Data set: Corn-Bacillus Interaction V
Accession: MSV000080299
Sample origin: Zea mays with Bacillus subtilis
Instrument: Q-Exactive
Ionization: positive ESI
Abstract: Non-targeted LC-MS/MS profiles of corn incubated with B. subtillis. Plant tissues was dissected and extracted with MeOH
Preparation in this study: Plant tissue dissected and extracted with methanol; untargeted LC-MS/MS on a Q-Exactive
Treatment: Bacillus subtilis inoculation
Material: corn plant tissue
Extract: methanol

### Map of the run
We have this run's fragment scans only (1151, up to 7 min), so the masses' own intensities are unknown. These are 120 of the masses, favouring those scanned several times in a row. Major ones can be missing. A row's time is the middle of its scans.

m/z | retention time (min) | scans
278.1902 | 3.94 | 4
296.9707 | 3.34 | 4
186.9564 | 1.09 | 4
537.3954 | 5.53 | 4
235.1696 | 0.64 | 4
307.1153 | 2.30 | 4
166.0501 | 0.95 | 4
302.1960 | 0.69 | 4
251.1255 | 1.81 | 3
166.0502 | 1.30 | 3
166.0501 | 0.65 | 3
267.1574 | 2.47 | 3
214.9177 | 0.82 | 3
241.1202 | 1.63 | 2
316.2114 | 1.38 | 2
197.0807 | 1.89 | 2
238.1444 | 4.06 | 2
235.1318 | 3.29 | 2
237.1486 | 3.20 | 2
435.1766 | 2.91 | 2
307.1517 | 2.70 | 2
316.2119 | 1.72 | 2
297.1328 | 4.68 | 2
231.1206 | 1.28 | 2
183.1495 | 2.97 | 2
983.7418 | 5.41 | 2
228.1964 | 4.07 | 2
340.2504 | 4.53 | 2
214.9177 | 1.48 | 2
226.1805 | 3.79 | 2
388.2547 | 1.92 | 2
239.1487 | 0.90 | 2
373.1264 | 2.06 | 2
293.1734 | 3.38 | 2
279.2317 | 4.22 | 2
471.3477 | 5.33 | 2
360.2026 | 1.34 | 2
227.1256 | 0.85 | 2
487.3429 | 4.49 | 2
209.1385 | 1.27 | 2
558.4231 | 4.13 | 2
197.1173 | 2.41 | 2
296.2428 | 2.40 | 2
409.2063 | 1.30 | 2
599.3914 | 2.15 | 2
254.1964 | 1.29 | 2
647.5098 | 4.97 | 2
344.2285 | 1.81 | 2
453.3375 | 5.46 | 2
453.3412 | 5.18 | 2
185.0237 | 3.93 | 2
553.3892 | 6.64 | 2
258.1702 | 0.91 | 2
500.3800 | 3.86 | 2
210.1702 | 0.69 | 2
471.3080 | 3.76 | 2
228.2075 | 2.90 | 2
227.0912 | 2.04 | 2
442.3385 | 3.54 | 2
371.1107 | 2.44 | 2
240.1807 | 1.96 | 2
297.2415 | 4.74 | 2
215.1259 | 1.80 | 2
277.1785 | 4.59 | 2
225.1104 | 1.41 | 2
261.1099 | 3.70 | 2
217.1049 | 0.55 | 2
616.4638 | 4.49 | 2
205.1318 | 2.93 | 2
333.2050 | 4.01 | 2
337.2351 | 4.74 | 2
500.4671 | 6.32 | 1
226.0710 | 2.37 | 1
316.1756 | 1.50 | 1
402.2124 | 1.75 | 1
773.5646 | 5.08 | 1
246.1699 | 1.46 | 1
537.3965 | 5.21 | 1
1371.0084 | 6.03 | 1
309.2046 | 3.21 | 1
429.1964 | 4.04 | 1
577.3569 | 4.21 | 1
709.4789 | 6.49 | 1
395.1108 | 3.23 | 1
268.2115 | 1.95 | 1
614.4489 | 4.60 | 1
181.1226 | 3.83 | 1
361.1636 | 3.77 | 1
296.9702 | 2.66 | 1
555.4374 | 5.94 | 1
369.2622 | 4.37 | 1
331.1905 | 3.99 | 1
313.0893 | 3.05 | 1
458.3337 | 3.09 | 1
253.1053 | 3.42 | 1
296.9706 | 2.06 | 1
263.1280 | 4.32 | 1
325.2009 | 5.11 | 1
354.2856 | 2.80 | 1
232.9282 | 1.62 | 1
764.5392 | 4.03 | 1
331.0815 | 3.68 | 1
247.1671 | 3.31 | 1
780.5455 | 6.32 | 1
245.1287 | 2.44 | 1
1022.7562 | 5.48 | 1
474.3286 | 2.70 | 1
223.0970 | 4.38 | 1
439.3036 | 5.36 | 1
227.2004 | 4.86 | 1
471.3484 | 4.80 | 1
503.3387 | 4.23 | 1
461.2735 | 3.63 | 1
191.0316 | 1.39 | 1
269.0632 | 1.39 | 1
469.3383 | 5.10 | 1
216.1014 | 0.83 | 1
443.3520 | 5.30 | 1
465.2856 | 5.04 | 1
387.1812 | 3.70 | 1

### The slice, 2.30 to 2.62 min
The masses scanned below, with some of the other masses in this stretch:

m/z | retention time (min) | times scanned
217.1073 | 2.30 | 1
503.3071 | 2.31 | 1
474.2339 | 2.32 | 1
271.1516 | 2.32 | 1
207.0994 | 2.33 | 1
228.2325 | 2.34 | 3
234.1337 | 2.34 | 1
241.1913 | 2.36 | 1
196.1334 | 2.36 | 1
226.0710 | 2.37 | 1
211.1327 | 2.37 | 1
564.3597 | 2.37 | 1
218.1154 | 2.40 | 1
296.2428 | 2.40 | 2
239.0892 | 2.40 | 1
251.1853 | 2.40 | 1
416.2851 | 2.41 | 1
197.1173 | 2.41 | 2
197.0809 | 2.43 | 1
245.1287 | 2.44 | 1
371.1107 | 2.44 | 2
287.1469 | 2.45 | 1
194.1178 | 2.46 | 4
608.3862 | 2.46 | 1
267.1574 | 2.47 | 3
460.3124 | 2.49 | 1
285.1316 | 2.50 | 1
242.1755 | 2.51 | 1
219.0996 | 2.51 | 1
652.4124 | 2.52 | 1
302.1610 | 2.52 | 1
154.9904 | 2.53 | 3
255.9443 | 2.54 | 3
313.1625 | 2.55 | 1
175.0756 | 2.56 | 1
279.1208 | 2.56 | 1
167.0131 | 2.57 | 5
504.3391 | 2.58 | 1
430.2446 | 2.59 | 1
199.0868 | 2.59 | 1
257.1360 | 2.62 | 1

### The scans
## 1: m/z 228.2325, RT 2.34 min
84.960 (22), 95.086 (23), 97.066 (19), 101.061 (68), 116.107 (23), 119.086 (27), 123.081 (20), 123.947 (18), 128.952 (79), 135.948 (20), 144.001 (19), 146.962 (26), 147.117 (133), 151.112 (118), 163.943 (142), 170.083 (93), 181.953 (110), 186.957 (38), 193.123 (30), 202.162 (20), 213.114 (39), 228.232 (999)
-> Best ion formula, uncertain: C14H30NO+. A better scan would help confirm this.

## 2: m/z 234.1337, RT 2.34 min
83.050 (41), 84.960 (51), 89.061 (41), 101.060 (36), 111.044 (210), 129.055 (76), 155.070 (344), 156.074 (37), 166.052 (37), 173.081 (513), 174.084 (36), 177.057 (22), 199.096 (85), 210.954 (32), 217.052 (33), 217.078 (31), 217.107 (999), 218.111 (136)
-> Ion formula C10H20NO5+; adduct and structure open. (p = 1.00).
Peaks: m/z 83.050 C5H7O+; m/z 89.061 C4H9O2+; m/z 111.044 C6H7O2+; m/z 129.055 C6H9O3+; m/z 155.070 C8H11O3+; m/z 173.081 C8H13O4+ (loss of C2H7NO); m/z 199.096 C10H15O4+ (loss of H2O + NH3); m/z 217.107 C10H17O5+ (loss of NH3)

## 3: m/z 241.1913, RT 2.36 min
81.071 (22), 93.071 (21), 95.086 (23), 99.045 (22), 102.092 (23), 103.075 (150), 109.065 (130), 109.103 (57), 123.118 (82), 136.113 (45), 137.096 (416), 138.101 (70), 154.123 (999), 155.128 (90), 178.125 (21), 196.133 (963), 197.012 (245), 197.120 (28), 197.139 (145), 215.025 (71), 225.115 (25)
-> Likely formula C13H21NO2 ([M+NH4]+, ion C13H25N2O2+). (p = 0.79).
Peaks: m/z 103.075 C5H11O2+; m/z 109.065 C7H9O+; m/z 136.113 C9H14N+; m/z 137.096 C9H13O+; m/z 154.123 C9H16NO+ (loss of C4H9NO); m/z 196.133 C11H18NO2+ (loss of C2H7N)

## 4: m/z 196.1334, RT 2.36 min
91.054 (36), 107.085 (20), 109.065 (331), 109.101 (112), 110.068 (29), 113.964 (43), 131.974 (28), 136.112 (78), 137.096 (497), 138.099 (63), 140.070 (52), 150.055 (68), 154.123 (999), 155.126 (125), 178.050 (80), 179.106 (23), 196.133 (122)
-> Ion formula C11H18NO2+; adduct and structure open. (p = 1.00).
Peaks: m/z 109.065 C7H9O+ (loss of C4H9NO); m/z 109.101 C8H13+ (loss of C3H5NO2); m/z 136.112 C9H14N+ (loss of C2H4O2); m/z 137.096 C9H13O+ (loss of C2H5NO); m/z 140.070 C7H10NO2+ (loss of C4H8); m/z 154.123 C9H16NO+ (loss of C2H2O); m/z 196.133 C11H18NO2+ (precursor)

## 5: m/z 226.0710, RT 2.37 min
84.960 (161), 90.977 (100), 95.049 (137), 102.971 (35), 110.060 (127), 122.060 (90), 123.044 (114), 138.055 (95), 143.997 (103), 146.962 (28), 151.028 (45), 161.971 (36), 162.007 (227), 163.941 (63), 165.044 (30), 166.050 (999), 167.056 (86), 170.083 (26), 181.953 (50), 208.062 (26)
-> Likely formula C10H11NO5 ([M+H]+, ion C10H12NO5+). A better scan would help confirm this. (p = 0.91).
Peaks: m/z 95.049 C6H7O+; m/z 110.060 C6H8NO+; m/z 122.060 C7H8NO+; m/z 123.044 C7H7O2+; m/z 138.055 C7H8NO2+ (loss of C3H4O3); m/z 166.050 C8H8NO3+ (loss of C2H4O2)

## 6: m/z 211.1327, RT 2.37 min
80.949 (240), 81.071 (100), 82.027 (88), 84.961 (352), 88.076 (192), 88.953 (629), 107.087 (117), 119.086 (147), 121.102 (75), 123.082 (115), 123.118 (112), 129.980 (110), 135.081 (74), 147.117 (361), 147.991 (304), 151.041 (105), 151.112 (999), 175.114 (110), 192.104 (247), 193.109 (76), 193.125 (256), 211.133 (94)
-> Ion formula C12H19O3+; adduct and structure open.

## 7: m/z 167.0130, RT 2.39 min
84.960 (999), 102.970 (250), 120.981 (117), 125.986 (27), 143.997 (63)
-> Reads as inorganic or metal-containing ion. (p = 0.80)

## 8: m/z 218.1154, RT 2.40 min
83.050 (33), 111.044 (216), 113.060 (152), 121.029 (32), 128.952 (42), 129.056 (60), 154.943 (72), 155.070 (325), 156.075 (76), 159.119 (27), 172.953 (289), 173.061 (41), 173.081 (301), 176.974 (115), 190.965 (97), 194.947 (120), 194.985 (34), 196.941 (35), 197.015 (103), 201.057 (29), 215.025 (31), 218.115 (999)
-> Likely formula C11H17NO2 ([M+Na]+, ion C11H17NNaO2+). (p = 0.76).
Peaks: m/z 83.050 C5H7O+; m/z 111.044 C6H7O2+; m/z 113.060 C6H9O2+; m/z 121.029 C7H5O2+; m/z 129.056 C7H8NNa+•; m/z 173.081 C9H12NNaO+•; m/z 218.115 C11H17NNaO2+ (precursor)

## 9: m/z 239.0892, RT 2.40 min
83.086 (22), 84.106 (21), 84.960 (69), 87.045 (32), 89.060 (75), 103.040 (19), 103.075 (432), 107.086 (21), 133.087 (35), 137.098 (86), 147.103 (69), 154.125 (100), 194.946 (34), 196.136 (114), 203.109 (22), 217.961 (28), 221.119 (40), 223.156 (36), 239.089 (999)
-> [M+Na]+ of C10H16O5; best candidate, uncertain: Lactone G (AA-DEG), O=C1CCCCC(=O)OCCOCCO1. This ion alone may not settle the call. (p = 0.58).
Peaks: m/z 83.086 C6H11+; m/z 87.045 C4H7O2+; m/z 89.060 C4H9O2+; m/z 103.040 C4H7O3+; m/z 103.075 C5H11O2+; m/z 107.086 C8H11+; m/z 133.087 C6H13O3+; m/z 239.089 C10H16NaO5+ (precursor)

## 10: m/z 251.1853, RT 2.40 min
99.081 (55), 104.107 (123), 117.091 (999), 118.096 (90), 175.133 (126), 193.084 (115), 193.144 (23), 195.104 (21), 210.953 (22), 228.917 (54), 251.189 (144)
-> Best ion formula, uncertain: C12H27O5+. A better scan would help confirm this. (p = 0.79).
Peaks: m/z 99.081 C6H11O+; m/z 117.091 C6H13O2+; m/z 175.133 C9H19O3+ (loss of C3H8O2)
Possible structures for C12H26O5 [M+H]+ (probability): Tetrapropylene glycol, CC(O)COC(C)COC(C)COC(C)CO: 11%; 2,2'-(Oxydimethanediyl)bis(2-ethylpropane-1,3-diol), CCC(CO)(CO)COCC(CC)(CO)CO: 4%; 3,6,9,12,15-Pentaoxaheptadecane, CCOCCOCCOCCOCCOCC: 4%; not listed: 81%

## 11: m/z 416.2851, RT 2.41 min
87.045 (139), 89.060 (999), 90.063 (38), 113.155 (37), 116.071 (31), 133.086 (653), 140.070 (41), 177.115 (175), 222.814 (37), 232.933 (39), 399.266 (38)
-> Likely formula C18H38O9 ([M+NH4]+, ion C18H42NO9+). (p = 0.80). Class: Organooxygen compounds.
Peaks: m/z 87.045 C4H7O2+; m/z 89.060 C4H9O2+; m/z 133.086 C6H13O3+; m/z 177.115 C11H15NO+•
Possible structures for C18H38O9 [M+NH4]+ (probability): 3,6,9,12,15,18,21,24-octaoxahexacosan-1-ol, CCOCCOCCOCCOCCOCCOCCOCCOCCO: 41%; not listed: 59%

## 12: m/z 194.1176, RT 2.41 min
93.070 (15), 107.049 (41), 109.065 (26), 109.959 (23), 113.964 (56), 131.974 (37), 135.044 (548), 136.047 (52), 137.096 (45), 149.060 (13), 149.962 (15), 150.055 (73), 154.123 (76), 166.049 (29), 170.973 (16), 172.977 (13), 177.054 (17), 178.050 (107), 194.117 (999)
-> Likely formula C11H15NO2 ([M+H]+, ion C11H16NO2+). (p = 0.72).
Peaks: m/z 107.049 C7H7O+ (loss of C4H9NO); m/z 109.065 C7H9O+ (loss of C4H7NO); m/z 135.044 C8H7O2+ (loss of C3H9N); m/z 137.096 C9H13O+ (loss of C2H3NO); m/z 150.055 C8H8NO2+ (loss of C3H8); m/z 194.117 C11H16NO2+ (precursor)

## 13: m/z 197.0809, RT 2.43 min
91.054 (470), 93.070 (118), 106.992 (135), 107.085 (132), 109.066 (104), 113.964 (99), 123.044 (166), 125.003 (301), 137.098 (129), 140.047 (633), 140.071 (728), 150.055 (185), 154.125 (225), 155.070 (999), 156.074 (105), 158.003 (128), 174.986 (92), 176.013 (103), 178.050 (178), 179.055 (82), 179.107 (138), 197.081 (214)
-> Likely formula C10H12O4 ([M+H]+, ion C10H13O4+). (p = 0.94).
Peaks: m/z 91.054 C7H7+; m/z 93.070 C7H9+; m/z 107.085 C8H11+ (loss of C2H2O4); m/z 123.044 C7H7O2+ (loss of C3H6O2); m/z 140.047 C7H8O3+•; m/z 155.070 C8H11O3+ (loss of C2H2O); m/z 197.081 C10H13O4+ (precursor)

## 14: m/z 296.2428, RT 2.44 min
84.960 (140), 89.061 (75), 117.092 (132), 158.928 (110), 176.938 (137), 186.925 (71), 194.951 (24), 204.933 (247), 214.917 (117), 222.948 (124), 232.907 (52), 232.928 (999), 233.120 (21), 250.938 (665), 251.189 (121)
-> Reads as inorganic or metal-containing ion. A better scan would help confirm this. (p = 0.77)

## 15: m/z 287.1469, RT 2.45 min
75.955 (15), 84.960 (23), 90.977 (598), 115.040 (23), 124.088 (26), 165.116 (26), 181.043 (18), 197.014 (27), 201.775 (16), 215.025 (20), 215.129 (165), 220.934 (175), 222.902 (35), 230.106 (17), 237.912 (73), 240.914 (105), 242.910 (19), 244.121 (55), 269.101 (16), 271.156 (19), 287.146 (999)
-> Best ion formula, uncertain: C12H24NaO6+.

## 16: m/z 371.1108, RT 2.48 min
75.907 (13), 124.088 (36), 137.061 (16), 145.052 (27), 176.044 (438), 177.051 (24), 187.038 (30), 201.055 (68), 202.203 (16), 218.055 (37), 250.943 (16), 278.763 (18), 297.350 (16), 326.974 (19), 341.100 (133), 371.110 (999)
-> Likely formula C18H20O7 ([M+Na]+, ion C18H20NaO7+). (p = 0.79).
Peaks: m/z 176.044 C8H9NaO3+•; m/z 187.038 C11H7O3+; m/z 201.055 C12H9O3+; m/z 341.100 C17H18NaO6+ (loss of CH2O); m/z 371.110 C18H20NaO7+ (precursor)
Possible structures for C18H20O7 [M+Na]+ (probability): COc1cc(C(=O)COc2c(OC)cccc2OC)cc(OC)c1O: 21%; COc1cc(C(=O)C(CO)Oc2c(OC)cccc2OC)ccc1O (in silico): 6%; not listed: 73%

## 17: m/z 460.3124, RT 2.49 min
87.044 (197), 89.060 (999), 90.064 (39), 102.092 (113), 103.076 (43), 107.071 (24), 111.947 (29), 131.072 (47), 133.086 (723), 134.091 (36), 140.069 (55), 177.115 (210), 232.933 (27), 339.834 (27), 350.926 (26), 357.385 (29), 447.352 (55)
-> Ion formula C20H46NO10+; adduct and structure open. (p = 0.99). Class: Organooxygen compounds.
Peaks: m/z 87.044 C4H7O2+; m/z 89.060 C4H9O2+; m/z 133.086 C6H13O3+; m/z 177.115 C11H15NO+•

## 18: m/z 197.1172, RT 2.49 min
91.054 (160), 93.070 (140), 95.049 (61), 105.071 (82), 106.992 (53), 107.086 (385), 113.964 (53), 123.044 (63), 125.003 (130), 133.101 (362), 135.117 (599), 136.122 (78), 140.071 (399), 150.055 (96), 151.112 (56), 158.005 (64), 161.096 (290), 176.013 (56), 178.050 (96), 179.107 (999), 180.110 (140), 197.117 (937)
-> Likely Loliolide, CC1(C)CC(O)CC2(C)OC(=O)C=C12 (C11H16O3, [M+H]+). (p = 0.82). Class: Benzofurans.
Peaks: m/z 91.054 C7H7+; m/z 93.070 C7H9+; m/z 95.049 C6H7O+; m/z 107.086 C8H11+ (loss of C3H6O3); m/z 123.044 C7H7O2+ (loss of C4H10O); m/z 133.101 C10H13+ (loss of CH2O2 + H2O); m/z 135.117 C10H15+ (loss of CH2O3); m/z 151.112 C10H15O+ (loss of CH2O2); m/z 161.096 C11H13O+ (loss of 2 H2O); m/z 179.107 C11H15O2+ (loss of H2O); m/z 197.117 C11H17O3+ (precursor)
Possible structures for C11H16O3 [M+H]+ (probability): Loliolide, CC1(C)CC(O)CC2(C)OC(=O)C=C12: 82%; not listed: 18%

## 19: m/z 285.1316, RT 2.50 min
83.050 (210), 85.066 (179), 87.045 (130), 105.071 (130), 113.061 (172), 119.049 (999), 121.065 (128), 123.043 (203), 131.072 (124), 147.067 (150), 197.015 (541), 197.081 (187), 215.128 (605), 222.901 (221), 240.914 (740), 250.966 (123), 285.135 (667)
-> Best ion formula, uncertain: C14H21O6+. A better scan would help confirm this. (p = 0.62).
Peaks: m/z 83.050 C5H7O+; m/z 85.066 C5H9O+; m/z 87.045 C4H7O2+; m/z 113.061 C6H9O2+; m/z 119.049 C8H7O+; m/z 121.065 C8H9O+; m/z 123.043 C7H7O2+; m/z 197.081 C10H13O4+ (loss of C4H8O2); m/z 215.128 C11H19O4+ (loss of C3H2O2); m/z 285.135 C14H21O6+ (precursor)

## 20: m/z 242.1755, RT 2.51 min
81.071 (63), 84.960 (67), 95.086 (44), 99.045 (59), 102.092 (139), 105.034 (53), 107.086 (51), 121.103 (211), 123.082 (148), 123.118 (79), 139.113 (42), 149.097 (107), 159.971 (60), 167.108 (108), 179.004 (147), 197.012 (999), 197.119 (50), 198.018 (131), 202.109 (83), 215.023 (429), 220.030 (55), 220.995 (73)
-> Best ion formula, uncertain: C13H24NO3+. Some main peaks are unassigned, so the spectrum may be mixed.

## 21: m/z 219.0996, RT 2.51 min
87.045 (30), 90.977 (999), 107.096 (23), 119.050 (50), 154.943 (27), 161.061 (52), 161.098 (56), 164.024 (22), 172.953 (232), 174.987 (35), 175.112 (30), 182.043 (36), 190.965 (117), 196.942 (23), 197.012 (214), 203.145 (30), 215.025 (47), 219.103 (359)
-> Best ion formula, uncertain: C11H16NaO3+. This ion alone may not settle the call. Some main peaks are unassigned, so the spectrum may be mixed.

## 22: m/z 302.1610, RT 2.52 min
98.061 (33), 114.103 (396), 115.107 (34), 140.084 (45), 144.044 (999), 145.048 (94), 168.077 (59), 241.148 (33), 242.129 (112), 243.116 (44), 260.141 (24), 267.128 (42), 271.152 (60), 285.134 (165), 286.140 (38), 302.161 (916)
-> Likely formula C15H19N5O2 ([M+H]+, ion C15H20N5O2+). (p = 0.99). Class: Indoles and derivatives.
Peaks: m/z 114.103 C5H12N3+; m/z 144.044 C9H6NO+; m/z 168.077 C7H10N3O2+; m/z 242.129 C14H16N3O+ (loss of CH4N2O); m/z 285.134 C15H17N4O2+ (loss of NH3); m/z 302.161 C15H20N5O2+ (precursor)
Possible structures for C15H19N5O2 [M+H]+ (probability): N=C(N)NCCCCNC(=O)C(=O)c1c[nH]c2ccccc12 (in silico): 19%; not listed: 81%

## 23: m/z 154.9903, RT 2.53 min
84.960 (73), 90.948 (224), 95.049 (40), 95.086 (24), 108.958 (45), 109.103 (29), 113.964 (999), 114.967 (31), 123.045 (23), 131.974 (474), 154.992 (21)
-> Reads as inorganic or metal-containing ion. (p = 0.80)

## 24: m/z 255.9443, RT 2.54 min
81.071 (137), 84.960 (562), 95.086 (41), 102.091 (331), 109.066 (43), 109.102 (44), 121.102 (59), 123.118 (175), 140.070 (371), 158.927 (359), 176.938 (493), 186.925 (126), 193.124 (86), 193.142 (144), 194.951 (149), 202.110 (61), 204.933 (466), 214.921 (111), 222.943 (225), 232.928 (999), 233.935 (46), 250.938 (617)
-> Reads as inorganic or metal-containing ion. (p = 0.80)

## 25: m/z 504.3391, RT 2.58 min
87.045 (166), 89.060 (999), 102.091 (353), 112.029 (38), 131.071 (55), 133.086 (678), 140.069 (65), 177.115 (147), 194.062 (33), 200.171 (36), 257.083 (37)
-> Ion formula C22H50NO11+; adduct and structure open. (p = 0.97). Class: Organooxygen compounds.
Peaks: m/z 87.045 C4H7O2+; m/z 89.060 C4H9O2+; m/z 133.086 C6H13O3+; m/z 177.115 C11H15NO+•

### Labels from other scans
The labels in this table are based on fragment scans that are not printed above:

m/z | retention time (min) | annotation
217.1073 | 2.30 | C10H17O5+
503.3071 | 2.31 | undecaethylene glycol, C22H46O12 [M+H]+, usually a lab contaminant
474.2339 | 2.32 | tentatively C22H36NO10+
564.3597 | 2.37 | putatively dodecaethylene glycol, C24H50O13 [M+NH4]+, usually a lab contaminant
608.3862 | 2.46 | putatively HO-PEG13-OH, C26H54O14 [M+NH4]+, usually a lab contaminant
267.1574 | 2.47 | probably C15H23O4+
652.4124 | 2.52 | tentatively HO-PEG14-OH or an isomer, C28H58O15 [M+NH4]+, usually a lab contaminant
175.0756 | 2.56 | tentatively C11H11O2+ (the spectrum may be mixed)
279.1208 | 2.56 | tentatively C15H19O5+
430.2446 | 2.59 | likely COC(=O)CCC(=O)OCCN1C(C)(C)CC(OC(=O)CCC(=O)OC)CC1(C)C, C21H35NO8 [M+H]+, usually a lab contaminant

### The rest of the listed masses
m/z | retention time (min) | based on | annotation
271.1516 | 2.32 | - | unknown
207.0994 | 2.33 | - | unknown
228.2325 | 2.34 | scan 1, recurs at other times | tentatively C14H30NO+ (perhaps background, or a peak's tail)
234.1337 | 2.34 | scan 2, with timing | probably [M+NH4]+ of the molecule that gives 239.0892 (tentatively Lactone G (AA-DEG)), usually a lab contaminant
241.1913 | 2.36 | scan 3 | probably C13H21NO2 [M+NH4]+
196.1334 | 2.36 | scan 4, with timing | probably [M+H]+ of the molecule that gives 218.1154 (C11H17NO2)
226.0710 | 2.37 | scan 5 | probably C10H11NO5 [M+H]+
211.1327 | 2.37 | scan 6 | probably C12H19O3+
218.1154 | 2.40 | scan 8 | probably C11H17NO2 [M+Na]+
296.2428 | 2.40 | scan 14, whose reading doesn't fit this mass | unknown
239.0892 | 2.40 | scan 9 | tentatively Lactone G (AA-DEG), C10H16O5 [M+Na]+, usually a lab contaminant
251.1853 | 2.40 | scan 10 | tentatively C12H27O5+
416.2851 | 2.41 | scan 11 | probably C18H38O9 [M+NH4]+
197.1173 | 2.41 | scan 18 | likely Loliolide, C11H16O3 [M+H]+
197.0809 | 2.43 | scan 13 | probably C10H12O4 [M+H]+
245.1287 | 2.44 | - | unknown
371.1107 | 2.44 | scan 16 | probably C18H20O7 [M+Na]+
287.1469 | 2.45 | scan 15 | tentatively C12H24NaO6+
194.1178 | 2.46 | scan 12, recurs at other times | probably C11H15NO2 [M+H]+ (perhaps background, or a peak's tail)
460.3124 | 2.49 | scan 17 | C20H46NO10+
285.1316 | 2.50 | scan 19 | tentatively C14H21O6+
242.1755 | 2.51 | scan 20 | tentatively C13H24NO3+ (the spectrum may be mixed)
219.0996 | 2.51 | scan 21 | tentatively C11H16NaO3+ (the spectrum may be mixed)
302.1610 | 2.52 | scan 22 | probably C15H19N5O2 [M+H]+
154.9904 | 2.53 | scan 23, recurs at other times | probably an inorganic or metal-containing ion (perhaps background, or a peak's tail)
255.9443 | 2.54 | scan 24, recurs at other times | probably an inorganic or metal-containing ion (perhaps background, or a peak's tail)
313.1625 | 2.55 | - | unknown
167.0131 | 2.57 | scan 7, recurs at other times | probably an inorganic or metal-containing ion (perhaps background, or a peak's tail)
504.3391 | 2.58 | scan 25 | C22H50NO11+
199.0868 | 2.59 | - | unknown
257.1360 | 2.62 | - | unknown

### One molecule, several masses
- At 2.40 min, 2 masses probably come from one molecule, C11H17NO2: 218.1154 [M+Na]+ and 196.1334 [M+H]+.
- At 2.40 min, 2 masses probably come from one molecule, tentatively Lactone G (AA-DEG) (C10H16O5), usually a lab contaminant: 239.0892 [M+Na]+ and 234.1337 [M+NH4]+.